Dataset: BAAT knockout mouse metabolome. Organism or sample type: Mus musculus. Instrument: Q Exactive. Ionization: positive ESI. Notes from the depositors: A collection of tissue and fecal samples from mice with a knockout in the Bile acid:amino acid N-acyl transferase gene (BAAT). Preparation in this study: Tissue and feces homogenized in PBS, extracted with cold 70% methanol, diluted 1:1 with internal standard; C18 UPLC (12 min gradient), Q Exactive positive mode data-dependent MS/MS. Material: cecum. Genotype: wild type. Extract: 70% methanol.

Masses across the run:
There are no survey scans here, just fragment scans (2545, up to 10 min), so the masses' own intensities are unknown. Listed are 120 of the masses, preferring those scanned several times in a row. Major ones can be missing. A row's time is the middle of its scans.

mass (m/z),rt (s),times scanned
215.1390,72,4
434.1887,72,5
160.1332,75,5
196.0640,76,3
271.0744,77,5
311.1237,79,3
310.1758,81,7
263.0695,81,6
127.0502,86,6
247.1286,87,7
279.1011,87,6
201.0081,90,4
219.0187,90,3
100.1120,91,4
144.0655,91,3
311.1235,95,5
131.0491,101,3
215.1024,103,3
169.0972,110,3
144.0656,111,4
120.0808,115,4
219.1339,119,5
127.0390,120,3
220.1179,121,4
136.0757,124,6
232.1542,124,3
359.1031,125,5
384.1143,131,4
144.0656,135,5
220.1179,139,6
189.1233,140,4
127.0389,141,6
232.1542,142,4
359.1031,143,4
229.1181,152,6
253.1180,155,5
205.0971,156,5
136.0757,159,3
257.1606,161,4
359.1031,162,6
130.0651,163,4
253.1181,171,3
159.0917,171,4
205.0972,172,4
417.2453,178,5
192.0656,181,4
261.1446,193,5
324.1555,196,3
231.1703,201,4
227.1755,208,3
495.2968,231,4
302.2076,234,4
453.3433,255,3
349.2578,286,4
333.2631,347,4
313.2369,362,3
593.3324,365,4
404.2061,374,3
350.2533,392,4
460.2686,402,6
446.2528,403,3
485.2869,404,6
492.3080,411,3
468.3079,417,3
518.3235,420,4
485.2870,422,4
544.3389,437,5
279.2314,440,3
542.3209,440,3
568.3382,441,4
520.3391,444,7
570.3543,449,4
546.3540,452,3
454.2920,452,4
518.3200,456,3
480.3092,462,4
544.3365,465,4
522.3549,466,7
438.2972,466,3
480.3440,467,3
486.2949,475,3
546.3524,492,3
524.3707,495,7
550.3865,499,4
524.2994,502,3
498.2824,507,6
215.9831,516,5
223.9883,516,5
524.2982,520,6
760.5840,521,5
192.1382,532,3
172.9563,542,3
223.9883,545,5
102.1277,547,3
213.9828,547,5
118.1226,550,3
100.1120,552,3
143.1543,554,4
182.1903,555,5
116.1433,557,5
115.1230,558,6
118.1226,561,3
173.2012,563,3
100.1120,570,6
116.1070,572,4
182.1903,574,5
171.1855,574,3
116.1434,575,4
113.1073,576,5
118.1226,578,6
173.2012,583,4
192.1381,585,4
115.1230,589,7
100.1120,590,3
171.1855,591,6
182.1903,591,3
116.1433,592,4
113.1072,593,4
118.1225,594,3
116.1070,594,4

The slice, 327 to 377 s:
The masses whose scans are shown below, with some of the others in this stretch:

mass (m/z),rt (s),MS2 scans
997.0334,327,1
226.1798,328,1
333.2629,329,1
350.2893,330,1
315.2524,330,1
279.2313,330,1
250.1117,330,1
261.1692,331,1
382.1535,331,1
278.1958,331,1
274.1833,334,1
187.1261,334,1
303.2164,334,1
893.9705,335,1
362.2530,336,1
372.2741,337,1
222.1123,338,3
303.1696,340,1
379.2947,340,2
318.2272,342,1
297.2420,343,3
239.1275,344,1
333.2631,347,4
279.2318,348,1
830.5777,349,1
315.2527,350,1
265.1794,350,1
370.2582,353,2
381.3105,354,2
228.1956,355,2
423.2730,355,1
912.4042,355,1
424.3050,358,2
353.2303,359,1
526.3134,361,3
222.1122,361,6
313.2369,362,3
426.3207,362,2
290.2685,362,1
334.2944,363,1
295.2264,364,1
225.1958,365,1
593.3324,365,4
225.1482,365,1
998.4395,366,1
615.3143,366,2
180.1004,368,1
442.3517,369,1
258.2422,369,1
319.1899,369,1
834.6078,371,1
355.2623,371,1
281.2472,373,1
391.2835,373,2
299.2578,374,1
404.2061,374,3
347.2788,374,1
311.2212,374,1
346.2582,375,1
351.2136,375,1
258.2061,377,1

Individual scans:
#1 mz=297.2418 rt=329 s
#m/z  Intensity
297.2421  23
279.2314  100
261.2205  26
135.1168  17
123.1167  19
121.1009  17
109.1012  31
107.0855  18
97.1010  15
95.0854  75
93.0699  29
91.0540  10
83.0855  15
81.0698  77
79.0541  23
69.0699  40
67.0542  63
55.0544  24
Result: Ion formula C18H33O3+; adduct and structure open.
Fragment ions:
  297.2421: C18H33O3+ (precursor)
  279.2314: C18H31O2+ (H2O lost)
  261.2205: C18H29O+ (2 H2O lost)
  135.1168: C10H15+ (C8H18O3 lost)
  123.1167: C9H15+ (C9H18O3 lost)
  121.1009: C9H13+ (C9H20O3 lost)
  109.1012: C8H13+ (C10H20O3 lost)
  107.0855: C8H11+ (C10H22O3 lost)
  97.1010: C7H13+
  95.0854: C7H11+
  93.0699: C7H9+
  91.0540: C7H7+
  83.0855: C6H11+
  81.0698: C6H9+
  79.0541: C6H7+
  69.0699: C5H9+
  67.0542: C5H7+
  55.0544: C4H7+

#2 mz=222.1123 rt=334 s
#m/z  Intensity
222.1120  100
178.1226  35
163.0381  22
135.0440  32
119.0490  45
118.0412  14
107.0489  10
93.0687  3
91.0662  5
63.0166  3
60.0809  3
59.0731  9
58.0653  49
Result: Ion formula C12H16NO3+; adduct and structure open.
Fragment ions:
  222.1120: C12H16NO3+ (precursor)
  178.1226: C11H16NO+ (CO2 lost)
  163.0381: C9H7O3+ (C3H9N lost)
  135.0440: C8H7O2+ (C4H9NO lost)
  119.0490: C8H7O+ (C4H9NO2 lost)
  118.0412: C8H6O+•
  107.0489: C7H7O+ (C5H9NO2 lost)
  60.0809: C3H10N+ (C9H6O3 lost)
  58.0653: C3H8N+ (C9H8O3 lost)

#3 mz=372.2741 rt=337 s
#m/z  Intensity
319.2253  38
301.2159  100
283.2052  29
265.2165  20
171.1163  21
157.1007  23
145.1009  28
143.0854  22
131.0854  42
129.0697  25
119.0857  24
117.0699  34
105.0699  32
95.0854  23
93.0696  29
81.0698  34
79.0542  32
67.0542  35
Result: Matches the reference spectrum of dinoprost. Formula C20H34O5, ion [M+NH4]+, structure CCCCCC(O)C=CC1C(O)CC(O)C1CC=CCCCC(=O)O.
Fragment ions:
  319.2253: C20H31O3+ (2 H2O + NH3 lost)
  301.2159: C20H29O2+
  283.2052: C20H27O+
  265.2165: C17H29O2+ (C3H9NO3 lost)
  171.1163: C13H15+
  157.1007: C12H13+
  145.1009: C11H13+
  143.0854: C11H11+
  131.0854: C10H11+
  129.0697: C10H9+
  119.0857: C9H11+
  117.0699: C9H9+
  105.0699: C8H9+
  95.0854: C7H11+
  93.0696: C7H9+
  81.0698: C6H9+
  79.0542: C6H7+
  67.0542: C5H7+

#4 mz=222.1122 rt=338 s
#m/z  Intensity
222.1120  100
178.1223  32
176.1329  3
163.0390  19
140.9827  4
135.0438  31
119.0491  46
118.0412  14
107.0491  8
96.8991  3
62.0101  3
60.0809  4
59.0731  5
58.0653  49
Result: Ion formula C12H16NO3+; adduct and structure open.
Fragment ions:
  222.1120: C12H16NO3+ (precursor)
  178.1223: C11H16NO+ (CO2 lost)
  163.0390: C9H7O3+ (C3H9N lost)
  135.0438: C8H7O2+ (C4H9NO lost)
  119.0491: C8H7O+ (C4H9NO2 lost)
  118.0412: C8H6O+•
  107.0491: C7H7O+ (C5H9NO2 lost)
  60.0809: C3H10N+ (C9H6O3 lost)
  58.0653: C3H8N+ (C9H8O3 lost)

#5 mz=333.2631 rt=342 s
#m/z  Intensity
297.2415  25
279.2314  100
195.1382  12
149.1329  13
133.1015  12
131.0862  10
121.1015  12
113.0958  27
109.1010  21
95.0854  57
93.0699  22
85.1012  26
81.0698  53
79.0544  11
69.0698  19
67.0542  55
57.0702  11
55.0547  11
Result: Likely formula C18H36O5 ([M+H]+, ion C18H37O5+). Likely class: Fatty Acyls.
Candidates for C18H36O5 [M+H]+, with the chance of each:
  CCCCCC(O)C(O)CC(O)CCCCCCCCC(=O)O (in silico) 0.05
  9,10,13-trihydroxystearic acid, CCCCCC(O)CCC(O)C(O)CCCCCCCC(=O)O 0.04
  9,12,13-trihydroxyoctadecanoic acid, CCCCCC(O)C(O)CCC(O)CCCCCCCC(=O)O (in silico) 0.03
  other 0.88
Fragment ions:
  297.2415: C18H33O3+ (2 H2O lost)
  279.2314: C18H31O2+ (3 H2O lost)
  149.1329: C11H17+
  133.1015: C10H13+
  131.0862: C10H11+
  121.1015: C9H13+
  113.0958: C7H13O+
  109.1010: C8H13+
  95.0854: C7H11+
  93.0699: C7H9+
  85.1012: C6H13+
  81.0698: C6H9+
  79.0544: C6H7+
  69.0698: C5H9+
  67.0542: C5H7+
  57.0702: C4H9+
  55.0547: C4H7+

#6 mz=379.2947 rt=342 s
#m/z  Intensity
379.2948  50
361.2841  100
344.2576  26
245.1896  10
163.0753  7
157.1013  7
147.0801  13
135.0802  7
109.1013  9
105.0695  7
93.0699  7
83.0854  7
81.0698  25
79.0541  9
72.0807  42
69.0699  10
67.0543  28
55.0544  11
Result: Likely formula C22H38N2O3 ([M+H]+, ion C22H39N2O3+).
Fragment ions:
  379.2948: C22H39N2O3+ (precursor)
  361.2841: C22H37N2O2+ (H2O lost)
  344.2576: C22H34NO2+ (H2O + NH3 lost)
  245.1896: C17H25O+ (C5H14N2O2 lost)
  163.0753: C10H11O2+
  157.1013: C12H13+
  147.0801: C10H11O+
  135.0802: C9H11O+
  109.1013: C8H13+
  105.0695: C8H9+
  93.0699: C7H9+
  83.0854: C6H11+
  81.0698: C6H9+
  79.0541: C6H7+
  72.0807: C4H10N+
  69.0699: C5H9+
  67.0543: C5H7+
  55.0544: C4H7+

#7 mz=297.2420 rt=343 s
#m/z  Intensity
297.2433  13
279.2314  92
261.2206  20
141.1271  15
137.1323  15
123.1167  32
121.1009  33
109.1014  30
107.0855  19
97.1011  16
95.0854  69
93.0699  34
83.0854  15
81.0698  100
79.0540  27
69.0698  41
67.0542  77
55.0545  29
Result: Comes out with scan 5, and the two masses fit one molecule, C18H36O5, as [M+H]+ there and [M+H-2H2O]+ here. So this ion is probably C18H33O3+.
Fragment ions:
  297.2433: C18H33O3+ (precursor)
  279.2314: C18H31O2+ (H2O lost)
  261.2206: C18H29O+ (2 H2O lost)
  141.1271: C9H17O+ (C9H16O2 lost)
  137.1323: C10H17+ (C8H16O3 lost)
  123.1167: C9H15+ (C9H18O3 lost)
  121.1009: C9H13+ (C9H20O3 lost)
  109.1014: C8H13+ (C10H20O3 lost)
  107.0855: C8H11+ (C10H22O3 lost)
  97.1011: C7H13+
  95.0854: C7H11+
  93.0699: C7H9+
  83.0854: C6H11+
  81.0698: C6H9+
  79.0540: C6H7+
  69.0698: C5H9+
  67.0542: C5H7+
  55.0545: C4H7+

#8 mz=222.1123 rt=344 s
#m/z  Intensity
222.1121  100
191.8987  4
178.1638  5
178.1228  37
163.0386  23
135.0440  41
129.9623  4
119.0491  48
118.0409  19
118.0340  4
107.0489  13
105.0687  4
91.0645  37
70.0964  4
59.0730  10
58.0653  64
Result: Ion formula C12H16NO3+; adduct and structure open.
Fragment ions:
  222.1121: C12H16NO3+ (precursor)
  178.1228: C11H16NO+ (CO2 lost)
  163.0386: C9H7O3+ (C3H9N lost)
  135.0440: C8H7O2+ (C4H9NO lost)
  119.0491: C8H7O+ (C4H9NO2 lost)
  118.0409: C8H6O+•
  107.0489: C7H7O+ (C5H9NO2 lost)
  58.0653: C3H8N+ (C9H8O3 lost)

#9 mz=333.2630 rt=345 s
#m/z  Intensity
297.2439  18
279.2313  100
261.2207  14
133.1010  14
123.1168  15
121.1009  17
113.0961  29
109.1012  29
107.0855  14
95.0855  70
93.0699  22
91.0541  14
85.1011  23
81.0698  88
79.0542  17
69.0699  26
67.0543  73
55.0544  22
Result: Likely formula C18H36O5 ([M+H]+, ion C18H37O5+).
Candidates for C18H36O5 [M+H]+, with the chance of each:
  CCCCCC(O)C(O)CC(O)CCCCCCCCC(=O)O (in silico) 0.05
  9,10,13-trihydroxystearic acid, CCCCCC(O)CCC(O)C(O)CCCCCCCC(=O)O 0.04
  9,12,13-trihydroxyoctadecanoic acid, CCCCCC(O)C(O)CCC(O)CCCCCCCC(=O)O (in silico) 0.03
  other 0.88
Fragment ions:
  279.2313: C18H31O2+ (3 H2O lost)
  261.2207: C18H29O+
  133.1010: C10H13+
  123.1168: C9H15+
  121.1009: C9H13+
  113.0961: C7H13O+
  109.1012: C8H13+
  107.0855: C8H11+
  95.0855: C7H11+
  93.0699: C7H9+
  91.0541: C7H7+
  85.1011: C6H13+
  81.0698: C6H9+
  79.0542: C6H7+
  69.0699: C5H9+
  67.0543: C5H7+
  55.0544: C4H7+

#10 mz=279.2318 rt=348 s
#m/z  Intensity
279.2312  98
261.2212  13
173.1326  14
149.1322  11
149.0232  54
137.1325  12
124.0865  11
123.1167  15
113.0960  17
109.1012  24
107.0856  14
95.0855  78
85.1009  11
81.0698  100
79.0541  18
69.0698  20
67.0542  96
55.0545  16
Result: Ion formula C18H31O2+; adduct and structure open.
Fragment ions:
  279.2312: C18H31O2+ (precursor)
  261.2212: C18H29O+ (H2O lost)
  149.1322: C11H17+ (C7H14O2 lost)
  137.1325: C10H17+ (C8H14O2 lost)
  123.1167: C9H15+ (C9H16O2 lost)
  113.0960: C7H13O+ (C11H18O lost)
  109.1012: C8H13+ (C10H18O2 lost)
  107.0856: C8H11+ (C10H20O2 lost)
  95.0855: C7H11+ (C11H20O2 lost)
  85.1009: C6H13+ (C12H18O2 lost)
  81.0698: C6H9+ (C12H22O2 lost)
  79.0541: C6H7+
  69.0698: C5H9+
  67.0542: C5H7+
  55.0545: C4H7+

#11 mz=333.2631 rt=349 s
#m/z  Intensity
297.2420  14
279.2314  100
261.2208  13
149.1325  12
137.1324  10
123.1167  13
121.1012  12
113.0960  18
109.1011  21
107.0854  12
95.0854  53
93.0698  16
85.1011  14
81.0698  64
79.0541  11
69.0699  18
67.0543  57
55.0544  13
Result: Likely formula C18H36O5 ([M+H]+, ion C18H37O5+). Likely class: Fatty Acyls.
Candidates for C18H36O5 [M+H]+, with the chance of each:
  CCCCCC(O)C(O)CC(O)CCCCCCCCC(=O)O (in silico) 0.05
  9,10,13-trihydroxystearic acid, CCCCCC(O)CCC(O)C(O)CCCCCCCC(=O)O 0.04
  9,12,13-trihydroxyoctadecanoic acid, CCCCCC(O)C(O)CCC(O)CCCCCCCC(=O)O (in silico) 0.03
  other 0.88
Fragment ions:
  297.2420: C18H33O3+ (2 H2O lost)
  279.2314: C18H31O2+ (3 H2O lost)
  261.2208: C18H29O+
  149.1325: C11H17+
  137.1324: C10H17+
  123.1167: C9H15+
  121.1012: C9H13+
  113.0960: C7H13O+
  109.1011: C8H13+
  107.0854: C8H11+
  95.0854: C7H11+
  93.0698: C7H9+
  85.1011: C6H13+
  81.0698: C6H9+
  79.0541: C6H7+
  69.0699: C5H9+
  67.0543: C5H7+
  55.0544: C4H7+

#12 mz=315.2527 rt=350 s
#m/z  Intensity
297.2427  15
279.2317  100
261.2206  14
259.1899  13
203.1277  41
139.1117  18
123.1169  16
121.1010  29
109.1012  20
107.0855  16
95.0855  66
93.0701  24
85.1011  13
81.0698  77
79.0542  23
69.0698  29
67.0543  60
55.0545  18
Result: Appears at about the same time as scan 5, and together they fit one molecule, C18H36O5, as [M+H]+ there and [M+H-H2O]+ here. Without that clue: A weak lead: FA 18:1;O2, C18H34O4, [M+H]+.
Fragment ions:
  297.2427: C18H33O3+ (H2O lost)
  279.2317: C18H31O2+ (2 H2O lost)
  261.2206: C18H29O+ (3 H2O lost)
  259.1899: C14H27O4+ (C4H8 lost)
  203.1277: C10H19O4+ (C8H16 lost)
  139.1117: C9H15O+ (C9H20O3 lost)
  123.1169: C9H15+ (C9H20O4 lost)
  121.1010: C9H13+
  109.1012: C8H13+
  107.0855: C8H11+
  95.0855: C7H11+
  93.0701: C7H9+
  85.1011: C6H13+
  81.0698: C6H9+
  79.0542: C6H7+
  69.0698: C5H9+
  67.0543: C5H7+
  55.0545: C4H7+

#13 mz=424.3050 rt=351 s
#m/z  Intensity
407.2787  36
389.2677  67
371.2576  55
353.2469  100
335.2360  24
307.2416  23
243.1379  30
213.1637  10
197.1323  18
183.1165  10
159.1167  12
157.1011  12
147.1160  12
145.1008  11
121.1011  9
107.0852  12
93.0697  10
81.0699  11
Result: [M+NH4]+ of C24H38O5. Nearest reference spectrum 3-Dehydrocholic acid, CC(CCC(=O)O)C1CCC2C3C(O)CC4CC(=O)CCC4(C)C3CC(O)C12C; the fit is partial, so an isomer is as likely.
Fragment ions:
  371.2576: C24H35O3+ (2 H2O + NH3 lost)
  353.2469: C24H33O2+
  335.2360: C24H31O+
  197.1323: C15H17+
  183.1165: C14H15+
  159.1167: C12H15+
  157.1011: C12H13+
  147.1160: C11H15+
  145.1008: C11H13+
  121.1011: C9H13+
  107.0852: C8H11+
  93.0697: C7H9+
  81.0699: C6H9+

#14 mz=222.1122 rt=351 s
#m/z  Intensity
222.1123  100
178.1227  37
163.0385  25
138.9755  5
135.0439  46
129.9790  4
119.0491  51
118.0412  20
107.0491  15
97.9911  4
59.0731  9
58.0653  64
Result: Ion formula C12H16NO3+; adduct and structure open.
Fragment ions:
  222.1123: C12H16NO3+ (precursor)
  178.1227: C11H16NO+ (CO2 lost)
  163.0385: C9H7O3+ (C3H9N lost)
  135.0439: C8H7O2+ (C4H9NO lost)
  119.0491: C8H7O+ (C4H9NO2 lost)
  118.0412: C8H6O+•
  107.0491: C7H7O+ (C5H9NO2 lost)
  58.0653: C3H8N+ (C9H8O3 lost)

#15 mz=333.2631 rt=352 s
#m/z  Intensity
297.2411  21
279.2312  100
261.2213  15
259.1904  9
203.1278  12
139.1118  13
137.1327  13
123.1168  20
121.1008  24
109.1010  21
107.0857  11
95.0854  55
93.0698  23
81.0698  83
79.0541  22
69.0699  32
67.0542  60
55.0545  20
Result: Likely formula C18H36O5 ([M+H]+, ion C18H37O5+). Likely class: Fatty Acyls.
Candidates for C18H36O5 [M+H]+, with the chance of each:
  CCCCCC(O)C(O)CC(O)CCCCCCCCC(=O)O (in silico) 0.05
  9,10,13-trihydroxystearic acid, CCCCCC(O)CCC(O)C(O)CCCCCCCC(=O)O 0.04
  9,12,13-trihydroxyoctadecanoic acid, CCCCCC(O)C(O)CCC(O)CCCCCCCC(=O)O (in silico) 0.03
  other 0.88
Fragment ions:
  297.2411: C18H33O3+ (2 H2O lost)
  279.2312: C18H31O2+ (3 H2O lost)
  261.2213: C18H29O+
  259.1904: C14H27O4+ (C4H10O lost)
  203.1278: C10H19O4+ (C8H18O lost)
  139.1118: C9H15O+
  137.1327: C10H17+
  123.1168: C9H15+
  121.1008: C9H13+
  109.1010: C8H13+
  107.0857: C8H11+
  95.0854: C7H11+
  93.0698: C7H9+
  81.0698: C6H9+
  79.0541: C6H7+
  69.0699: C5H9+
  67.0542: C5H7+
  55.0545: C4H7+

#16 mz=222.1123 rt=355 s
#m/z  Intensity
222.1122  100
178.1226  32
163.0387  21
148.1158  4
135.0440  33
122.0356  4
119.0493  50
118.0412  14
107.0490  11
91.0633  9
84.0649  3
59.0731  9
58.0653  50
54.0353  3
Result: Ion formula C12H16NO3+; adduct and structure open.
Fragment ions:
  222.1122: C12H16NO3+ (precursor)
  178.1226: C11H16NO+ (CO2 lost)
  163.0387: C9H7O3+ (C3H9N lost)
  135.0440: C8H7O2+ (C4H9NO lost)
  119.0493: C8H7O+ (C4H9NO2 lost)
  118.0412: C8H6O+•
  107.0490: C7H7O+ (C5H9NO2 lost)
  58.0653: C3H8N+ (C9H8O3 lost)

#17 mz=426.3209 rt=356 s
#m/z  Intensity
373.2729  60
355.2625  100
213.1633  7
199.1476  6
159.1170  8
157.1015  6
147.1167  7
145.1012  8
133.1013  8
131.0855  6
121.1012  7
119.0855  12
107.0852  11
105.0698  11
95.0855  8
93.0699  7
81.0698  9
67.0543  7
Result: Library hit: cholic acid; C24H40O5; [M+NH4]+; C1C(O)C2C(CC(O)C3(C)C(C(C)CCC(=O)O)CCC23)C2(C)CCC(O)CC12.
Fragment ions:
  373.2729: C24H37O3+ (2 H2O + NH3 lost)
  355.2625: C24H35O2+
  213.1633: C16H21+
  199.1476: C15H19+
  159.1170: C12H15+
  157.1015: C12H13+
  147.1167: C11H15+
  145.1012: C11H13+
  133.1013: C10H13+
  131.0855: C10H11+
  121.1012: C9H13+
  119.0855: C9H11+
  107.0852: C8H11+
  105.0698: C8H9+
  95.0855: C7H11+
  93.0699: C7H9+
  81.0698: C6H9+
  67.0543: C5H7+

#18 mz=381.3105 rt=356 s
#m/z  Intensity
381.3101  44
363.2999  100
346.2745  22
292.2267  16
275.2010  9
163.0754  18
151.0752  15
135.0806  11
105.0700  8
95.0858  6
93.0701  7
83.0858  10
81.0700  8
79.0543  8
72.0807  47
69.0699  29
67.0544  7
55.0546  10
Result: Best ion formula, uncertain: C22H41N2O3+.
Fragment ions:
  381.3101: C22H41N2O3+ (precursor)
  363.2999: C22H39N2O2+ (H2O lost)
  346.2745: C22H36NO2+ (H2O + NH3 lost)
  292.2267: C18H30NO2+ (C4H11NO lost)
  163.0754: C10H11O2+
  151.0752: C9H11O2+
  135.0806: C9H11O+
  105.0700: C8H9+
  95.0858: C7H11+
  93.0701: C7H9+
  83.0858: C6H11+
  81.0700: C6H9+
  79.0543: C6H7+
  72.0807: C4H10N+
  69.0699: C5H9+
  67.0544: C5H7+
  55.0546: C4H7+

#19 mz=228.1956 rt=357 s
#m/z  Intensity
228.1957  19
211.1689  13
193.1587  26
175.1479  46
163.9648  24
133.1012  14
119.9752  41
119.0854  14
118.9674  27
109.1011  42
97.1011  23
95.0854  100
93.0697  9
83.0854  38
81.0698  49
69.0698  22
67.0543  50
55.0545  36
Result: Ion formula C13H26NO2+; adduct and structure open.
Fragment ions:
  228.1957: C13H26NO2+ (precursor)
  211.1689: C13H23O2+ (NH3 lost)
  193.1587: C13H21O+ (H2O + NH3 lost)
  175.1479: C13H19+ (2 H2O + NH3 lost)
  133.1012: C10H13+
  119.0854: C9H11+
  109.1011: C8H13+ (C5H13NO2 lost)
  97.1011: C7H13+ (C6H13NO2 lost)
  95.0854: C7H11+ (C6H15NO2 lost)
  93.0697: C7H9+
  83.0854: C6H11+ (C7H15NO2 lost)
  81.0698: C6H9+ (C7H17NO2 lost)
  69.0698: C5H9+ (C8H17NO2 lost)
  67.0543: C5H7+ (C8H19NO2 lost)
  55.0545: C4H7+ (C9H19NO2 lost)

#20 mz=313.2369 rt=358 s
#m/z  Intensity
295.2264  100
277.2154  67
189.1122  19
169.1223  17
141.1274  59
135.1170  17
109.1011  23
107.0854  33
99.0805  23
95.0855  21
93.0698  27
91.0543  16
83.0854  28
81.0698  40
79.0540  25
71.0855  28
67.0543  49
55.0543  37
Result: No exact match. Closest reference: FA 18:2;O ([M+H]+ 297.2424), shifted by +15.9949 (+O). That gives C18H32O4 ([M+H]+). The formula is firmer than the structure.
Fragment ions:
  295.2264: C18H31O3+ (H2O lost)
  277.2154: C18H29O2+ (2 H2O lost)
  189.1122: C9H17O4+ (C9H16 lost)
  169.1223: C10H17O2+ (C8H16O2 lost)
  135.1170: C10H15+ (C8H18O4 lost)
  109.1011: C8H13+
  107.0854: C8H11+
  99.0805: C6H11O+
  95.0855: C7H11+
  93.0698: C7H9+
  91.0543: C7H7+
  83.0854: C6H11+
  81.0698: C6H9+
  79.0540: C6H7+
  71.0855: C5H11+
  67.0543: C5H7+
  55.0543: C4H7+

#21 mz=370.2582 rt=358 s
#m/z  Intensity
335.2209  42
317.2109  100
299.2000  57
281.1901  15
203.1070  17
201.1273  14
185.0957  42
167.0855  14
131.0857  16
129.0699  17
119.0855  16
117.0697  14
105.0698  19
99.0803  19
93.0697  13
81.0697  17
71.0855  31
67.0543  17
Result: Ion formula C20H36NO5+; adduct and structure open.
Fragment ions:
  335.2209: C20H31O4+ (H2O + NH3 lost)
  317.2109: C20H29O3+ (2 H2O + NH3 lost)
  299.2000: C20H27O2+
  281.1901: C20H25O+
  203.1070: C13H15O2+
  201.1273: C14H17O+
  185.0957: C13H13O+
  167.0855: C13H11+
  131.0857: C10H11+
  129.0699: C10H9+
  119.0855: C9H11+
  117.0697: C9H9+
  105.0698: C8H9+
  99.0803: C6H11O+
  93.0697: C7H9+
  81.0697: C6H9+
  71.0855: C5H11+
  67.0543: C5H7+

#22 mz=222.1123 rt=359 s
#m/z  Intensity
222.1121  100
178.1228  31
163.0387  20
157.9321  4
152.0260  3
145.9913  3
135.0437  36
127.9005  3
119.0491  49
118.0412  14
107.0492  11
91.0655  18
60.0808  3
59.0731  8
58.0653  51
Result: Ion formula C12H16NO3+; adduct and structure open.
Fragment ions:
  222.1121: C12H16NO3+ (precursor)
  178.1228: C11H16NO+ (CO2 lost)
  163.0387: C9H7O3+ (C3H9N lost)
  135.0437: C8H7O2+ (C4H9NO lost)
  119.0491: C8H7O+ (C4H9NO2 lost)
  118.0412: C8H6O+•
  107.0492: C7H7O+ (C5H9NO2 lost)
  60.0808: C3H10N+ (C9H6O3 lost)
  58.0653: C3H8N+ (C9H8O3 lost)

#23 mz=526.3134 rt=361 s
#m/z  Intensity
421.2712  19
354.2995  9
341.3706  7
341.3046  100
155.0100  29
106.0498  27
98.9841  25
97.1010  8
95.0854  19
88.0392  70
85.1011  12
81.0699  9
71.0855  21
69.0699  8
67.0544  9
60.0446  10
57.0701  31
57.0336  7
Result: [M+H]+ of LPS 18:0, C24H48NO9P.
Fragment ions:
  421.2712: C21H42O6P+ (C3H7NO3 lost)
  354.2995: C21H40NO3+ (C3H9O6P lost)
  341.3046: C21H41O3+ (C3H8NO6P lost)
  155.0100: C3H8O5P+
  106.0498: C3H8NO3+
  98.9841: H4O4P+
  97.1010: C7H13+
  95.0854: C7H11+
  88.0392: C3H6NO2+
  85.1011: C6H13+
  81.0699: C6H9+
  71.0855: C5H11+
  69.0699: C5H9+
  67.0544: C5H7+
  60.0446: C2H6NO+
  57.0701: C4H9+
  57.0336: C3H5O+

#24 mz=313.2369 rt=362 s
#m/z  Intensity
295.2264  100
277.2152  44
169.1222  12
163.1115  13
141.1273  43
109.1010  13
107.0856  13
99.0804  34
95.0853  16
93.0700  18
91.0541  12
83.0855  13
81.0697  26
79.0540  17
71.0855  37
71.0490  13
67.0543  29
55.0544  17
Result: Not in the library, but it fragments like FA 18:2;O offset by +15.9949 = +O. That gives C18H32O4 ([M+H]+). Treat the relationship as a lead only.
Fragment ions:
  295.2264: C18H31O3+ (H2O lost)
  277.2152: C18H29O2+ (2 H2O lost)
  169.1222: C10H17O2+ (C8H16O2 lost)
  163.1115: C11H15O+
  109.1010: C8H13+
  107.0856: C8H11+
  99.0804: C6H11O+
  95.0853: C7H11+
  93.0700: C7H9+
  91.0541: C7H7+
  83.0855: C6H11+
  81.0697: C6H9+
  79.0540: C6H7+
  71.0855: C5H11+
  71.0490: C4H7O+
  67.0543: C5H7+
  55.0544: C4H7+

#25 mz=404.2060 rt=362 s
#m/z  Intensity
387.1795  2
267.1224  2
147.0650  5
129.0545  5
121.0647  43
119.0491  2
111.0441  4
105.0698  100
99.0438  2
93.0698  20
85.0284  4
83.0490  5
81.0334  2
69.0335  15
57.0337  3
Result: Likely formula C22H26O6 ([M+NH4]+, ion C22H30NO6+).
Candidates for C22H26O6 [M+NH4]+, with the chance of each:
  Cc1ccc(C2OC3COC(c4ccc(C)cc4)OC3C(C(O)CO)O2)cc1 0.47
  Cc1ccc(C2OCC(C(O)C(O)C3COC(c4ccc(C)cc4)O3)O2)cc1 0.09
  Cc1ccccc1C1OC2COC(c3ccccc3C)OC2C(C(O)CO)O1 0.04
  Cc1ccc(C2OCC(C3OC(c4ccc(C)cc4)OC3C(O)CO)O2)cc1 0.03
  other 0.37
Fragment ions:
  147.0650: C6H11O4+
  129.0545: C6H9O3+
  121.0647: C8H9O+
  105.0698: C8H9+
  93.0698: C7H9+
  85.0284: C4H5O2+
  83.0490: C5H7O+
  69.0335: C4H5O+

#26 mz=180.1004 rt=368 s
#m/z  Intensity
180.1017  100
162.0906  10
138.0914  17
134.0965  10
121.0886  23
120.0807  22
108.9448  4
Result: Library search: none. No confident formula. Mass differences fit H2O to 162.0906. Fragments with one fitting formula: 138.0914 C8H12NO+, 134.0965 C9H12N+, 120.0807 C8H10N+.

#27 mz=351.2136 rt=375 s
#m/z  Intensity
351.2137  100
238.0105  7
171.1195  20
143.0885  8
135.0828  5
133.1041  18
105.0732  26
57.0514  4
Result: Ion formula C18H32NaO5+; adduct and structure open. This ion alone may not settle the call.

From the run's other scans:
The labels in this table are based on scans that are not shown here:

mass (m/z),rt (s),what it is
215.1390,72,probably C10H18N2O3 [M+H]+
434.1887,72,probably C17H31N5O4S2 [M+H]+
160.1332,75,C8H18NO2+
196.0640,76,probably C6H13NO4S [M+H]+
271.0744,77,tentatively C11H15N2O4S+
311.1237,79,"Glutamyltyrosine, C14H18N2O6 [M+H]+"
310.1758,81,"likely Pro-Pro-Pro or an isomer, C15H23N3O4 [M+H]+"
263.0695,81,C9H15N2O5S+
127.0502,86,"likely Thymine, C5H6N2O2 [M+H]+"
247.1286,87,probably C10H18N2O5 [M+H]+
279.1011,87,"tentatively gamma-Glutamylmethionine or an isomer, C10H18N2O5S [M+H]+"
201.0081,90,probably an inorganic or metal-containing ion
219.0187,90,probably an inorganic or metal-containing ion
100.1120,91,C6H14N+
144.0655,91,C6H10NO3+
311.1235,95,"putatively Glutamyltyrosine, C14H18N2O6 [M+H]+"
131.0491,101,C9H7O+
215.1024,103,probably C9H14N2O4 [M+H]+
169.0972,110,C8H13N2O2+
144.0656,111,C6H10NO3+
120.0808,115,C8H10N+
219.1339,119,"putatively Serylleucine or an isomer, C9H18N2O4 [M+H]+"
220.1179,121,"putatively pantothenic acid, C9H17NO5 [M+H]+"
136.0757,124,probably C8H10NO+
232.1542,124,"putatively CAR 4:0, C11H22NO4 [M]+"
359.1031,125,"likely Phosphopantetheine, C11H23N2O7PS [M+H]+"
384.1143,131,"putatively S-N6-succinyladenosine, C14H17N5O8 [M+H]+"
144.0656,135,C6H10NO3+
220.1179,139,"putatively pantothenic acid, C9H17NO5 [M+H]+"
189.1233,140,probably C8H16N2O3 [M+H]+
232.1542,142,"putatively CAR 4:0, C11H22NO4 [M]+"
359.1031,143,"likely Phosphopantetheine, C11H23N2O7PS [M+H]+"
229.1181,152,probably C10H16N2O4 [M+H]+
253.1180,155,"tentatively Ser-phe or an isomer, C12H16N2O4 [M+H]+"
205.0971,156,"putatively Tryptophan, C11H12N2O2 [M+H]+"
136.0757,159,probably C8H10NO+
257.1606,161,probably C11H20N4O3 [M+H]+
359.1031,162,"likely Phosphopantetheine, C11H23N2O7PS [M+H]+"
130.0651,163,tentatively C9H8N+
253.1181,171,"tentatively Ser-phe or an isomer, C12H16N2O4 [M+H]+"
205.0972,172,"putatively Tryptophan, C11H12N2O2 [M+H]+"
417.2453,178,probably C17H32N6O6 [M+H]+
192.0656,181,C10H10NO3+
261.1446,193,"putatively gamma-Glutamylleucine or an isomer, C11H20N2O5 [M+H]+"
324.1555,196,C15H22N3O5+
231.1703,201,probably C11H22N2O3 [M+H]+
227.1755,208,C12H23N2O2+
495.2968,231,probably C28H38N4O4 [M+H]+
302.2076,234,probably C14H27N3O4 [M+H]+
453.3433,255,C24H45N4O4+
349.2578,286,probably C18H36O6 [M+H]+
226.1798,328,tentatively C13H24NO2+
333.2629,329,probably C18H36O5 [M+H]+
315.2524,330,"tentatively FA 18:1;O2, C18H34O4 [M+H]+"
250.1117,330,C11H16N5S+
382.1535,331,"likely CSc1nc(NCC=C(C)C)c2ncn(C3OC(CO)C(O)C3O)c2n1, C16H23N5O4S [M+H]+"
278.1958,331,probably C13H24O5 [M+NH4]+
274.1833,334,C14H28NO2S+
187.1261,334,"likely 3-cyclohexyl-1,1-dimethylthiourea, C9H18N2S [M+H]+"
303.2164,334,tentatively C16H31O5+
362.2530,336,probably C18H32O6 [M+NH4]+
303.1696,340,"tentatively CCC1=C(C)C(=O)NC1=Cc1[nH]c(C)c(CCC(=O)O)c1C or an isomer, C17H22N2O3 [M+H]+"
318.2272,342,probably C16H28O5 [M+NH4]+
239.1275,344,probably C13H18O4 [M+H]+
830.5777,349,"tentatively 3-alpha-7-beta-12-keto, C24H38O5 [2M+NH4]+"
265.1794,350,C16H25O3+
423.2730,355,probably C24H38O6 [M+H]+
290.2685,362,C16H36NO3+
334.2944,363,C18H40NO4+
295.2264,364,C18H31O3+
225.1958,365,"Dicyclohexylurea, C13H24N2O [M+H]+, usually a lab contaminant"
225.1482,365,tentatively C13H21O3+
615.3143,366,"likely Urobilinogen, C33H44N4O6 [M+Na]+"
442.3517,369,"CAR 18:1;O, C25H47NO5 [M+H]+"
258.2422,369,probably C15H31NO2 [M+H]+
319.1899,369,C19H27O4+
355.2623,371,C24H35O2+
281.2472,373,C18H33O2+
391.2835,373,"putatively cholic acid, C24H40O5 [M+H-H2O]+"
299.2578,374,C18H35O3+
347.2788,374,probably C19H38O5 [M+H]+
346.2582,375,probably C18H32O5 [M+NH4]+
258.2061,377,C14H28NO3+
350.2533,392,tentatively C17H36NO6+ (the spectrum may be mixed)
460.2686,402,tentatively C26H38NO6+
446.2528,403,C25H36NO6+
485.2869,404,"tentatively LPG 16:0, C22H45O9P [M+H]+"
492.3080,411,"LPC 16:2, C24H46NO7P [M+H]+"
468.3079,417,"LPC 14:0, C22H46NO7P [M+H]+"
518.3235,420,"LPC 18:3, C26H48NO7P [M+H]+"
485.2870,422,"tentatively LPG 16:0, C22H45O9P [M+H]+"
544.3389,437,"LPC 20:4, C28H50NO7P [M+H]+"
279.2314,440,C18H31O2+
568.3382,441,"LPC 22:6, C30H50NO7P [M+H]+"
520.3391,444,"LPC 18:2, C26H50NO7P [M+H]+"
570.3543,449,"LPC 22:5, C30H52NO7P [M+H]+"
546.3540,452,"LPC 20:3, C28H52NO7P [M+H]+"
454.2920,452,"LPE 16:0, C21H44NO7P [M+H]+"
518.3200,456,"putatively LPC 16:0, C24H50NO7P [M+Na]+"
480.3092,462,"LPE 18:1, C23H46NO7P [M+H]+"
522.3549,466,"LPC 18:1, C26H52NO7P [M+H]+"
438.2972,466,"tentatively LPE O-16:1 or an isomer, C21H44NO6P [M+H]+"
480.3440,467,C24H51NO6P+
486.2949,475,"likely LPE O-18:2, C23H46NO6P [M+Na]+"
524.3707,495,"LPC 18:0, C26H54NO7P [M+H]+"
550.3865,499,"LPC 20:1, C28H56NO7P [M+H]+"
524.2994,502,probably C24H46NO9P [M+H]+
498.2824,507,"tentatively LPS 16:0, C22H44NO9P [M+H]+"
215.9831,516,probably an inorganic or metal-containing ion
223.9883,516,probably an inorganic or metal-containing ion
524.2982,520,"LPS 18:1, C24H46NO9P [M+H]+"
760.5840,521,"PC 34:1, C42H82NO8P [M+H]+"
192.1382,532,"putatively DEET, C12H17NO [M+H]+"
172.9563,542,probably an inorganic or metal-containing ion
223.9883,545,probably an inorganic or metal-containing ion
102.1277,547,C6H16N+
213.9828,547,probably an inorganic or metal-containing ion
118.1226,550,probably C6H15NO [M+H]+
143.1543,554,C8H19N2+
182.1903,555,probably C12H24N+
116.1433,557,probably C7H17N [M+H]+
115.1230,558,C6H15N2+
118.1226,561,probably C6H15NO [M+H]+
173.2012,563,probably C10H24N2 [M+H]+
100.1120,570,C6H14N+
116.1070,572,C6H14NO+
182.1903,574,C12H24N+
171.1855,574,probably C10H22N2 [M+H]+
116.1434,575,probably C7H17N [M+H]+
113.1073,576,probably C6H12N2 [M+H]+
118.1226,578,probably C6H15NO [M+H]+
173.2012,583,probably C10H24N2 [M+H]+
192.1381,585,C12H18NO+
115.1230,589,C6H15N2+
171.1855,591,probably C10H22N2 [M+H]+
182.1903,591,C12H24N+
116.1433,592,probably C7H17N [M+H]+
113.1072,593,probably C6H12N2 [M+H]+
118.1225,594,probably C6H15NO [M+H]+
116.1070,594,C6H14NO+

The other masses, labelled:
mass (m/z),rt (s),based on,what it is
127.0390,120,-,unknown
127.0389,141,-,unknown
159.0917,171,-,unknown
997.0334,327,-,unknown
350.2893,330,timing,probably [M+NH4]+ of the molecule that gives 333.2629 (C18H36O5)
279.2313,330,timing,probably [M+H-2H2O]+ of the molecule that gives 315.2524 (tentatively FA 18:1;O2)
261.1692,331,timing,probably [M+H]+ of the molecule that gives 278.1958 (C13H24O5)
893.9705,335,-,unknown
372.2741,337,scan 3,"putatively dinoprost, C20H34O5 [M+NH4]+"
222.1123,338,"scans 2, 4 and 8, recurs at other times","C12H16NO3+ (perhaps background, or a peak's tail)"
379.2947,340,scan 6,probably C22H38N2O3 [M+H]+
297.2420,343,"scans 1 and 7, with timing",probably [M+H-2H2O]+ of the molecule that gives 333.2631 (C18H36O5)
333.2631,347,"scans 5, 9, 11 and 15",probably C18H36O5 [M+H]+
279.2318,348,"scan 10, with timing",probably [M+H-2H2O]+ of the molecule that gives 315.2527 (tentatively FA 18:1;O2)
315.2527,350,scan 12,"tentatively FA 18:1;O2, C18H34O4 [M+H]+"
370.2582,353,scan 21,C20H36NO5+
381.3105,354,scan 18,tentatively C22H41N2O3+
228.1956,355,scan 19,C13H26NO2+
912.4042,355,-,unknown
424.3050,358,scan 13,"tentatively 3-Dehydrocholic acid or an isomer, C24H38O5 [M+NH4]+"
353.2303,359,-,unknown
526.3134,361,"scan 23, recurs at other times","LPS 18:0, C24H48NO9P [M+H]+ (perhaps background, or a peak's tail)"
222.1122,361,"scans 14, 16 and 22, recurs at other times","C12H16NO3+ (perhaps background, or a peak's tail)"
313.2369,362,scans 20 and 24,probably C18H32O4 [M+H]+
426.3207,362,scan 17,"putatively cholic acid, C24H40O5 [M+NH4]+"
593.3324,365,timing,probably [M+H]+ of the molecule that gives 615.3143 (likely Urobilinogen)
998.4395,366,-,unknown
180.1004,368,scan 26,unknown
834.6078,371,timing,probably [2M+NH4]+ of the molecule that gives 391.2835 (putatively cholic acid)
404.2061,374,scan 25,probably C22H26O6 [M+NH4]+
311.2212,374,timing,probably [M+H-H2O]+ of the molecule that gives 346.2582 (C18H32O5)
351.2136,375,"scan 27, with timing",probably [M+Na]+ of the molecule that gives 346.2582 (C18H32O5)
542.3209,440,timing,probably [M+Na]+ of the molecule that gives 520.3391 (LPC 18:2)
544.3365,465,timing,probably [M+Na]+ of the molecule that gives 522.3549 (LPC 18:1)
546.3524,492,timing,probably [M+Na]+ of the molecule that gives 524.3707 (LPC 18:0)
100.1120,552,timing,probably [M+H-H2O]+ of the molecule that gives 118.1226 (C6H15NO)
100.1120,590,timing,probably [M+H-H2O]+ of the molecule that gives 118.1225 (C6H15NO)

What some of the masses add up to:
- At 329 s, 2 masses probably come from one molecule, C18H36O5: 333.2629 [M+H]+ and 350.2893 [M+NH4]+.
- At 330 s, 2 masses probably come from one molecule, tentatively FA 18:1;O2 (C18H34O4): 315.2524 [M+H]+ and 279.2313 [M+H-2H2O]+.
- At 331 s, 2 masses probably come from one molecule, C13H24O5: 278.1958 [M+NH4]+ and 261.1692 [M+H]+.
- At 347 s, 2 masses probably come from one molecule, C18H36O5: 333.2631 [M+H]+ and 297.2420 [M+H-2H2O]+.
- At 350 s, 2 masses probably come from one molecule, tentatively FA 18:1;O2 (C18H34O4): 315.2527 [M+H]+ and 279.2318 [M+H-2H2O]+.
- At 366 s, 2 masses probably come from one molecule, likely Urobilinogen (C33H44N4O6): 615.3143 [M+Na]+ and 593.3324 [M+H]+.
- At 373 s, 2 masses probably come from one molecule, putatively cholic acid (C24H40O5): 391.2835 [M+H-H2O]+ and 834.6078 [2M+NH4]+.
- At 375 s, 3 masses probably come from one molecule, C18H32O5: 346.2582 [M+NH4]+, 351.2136 [M+Na]+ and 311.2212 [M+H-H2O]+.
- At 444 s, 2 masses probably come from one molecule, LPC 18:2 (C26H50NO7P): 520.3391 [M+H]+ and 542.3209 [M+Na]+.
- At 466 s, 2 masses probably come from one molecule, LPC 18:1 (C26H52NO7P): 522.3549 [M+H]+ and 544.3365 [M+Na]+.
- At 495 s, 2 masses probably come from one molecule, LPC 18:0 (C26H54NO7P): 524.3707 [M+H]+ and 546.3524 [M+Na]+.
- At 550 s, 2 masses probably come from one molecule, C6H15NO: 118.1226 [M+H]+ and 100.1120 [M+H-H2O]+.
- At 594 s, 2 masses probably come from one molecule, C6H15NO: 118.1225 [M+H]+ and 100.1120 [M+H-H2O]+.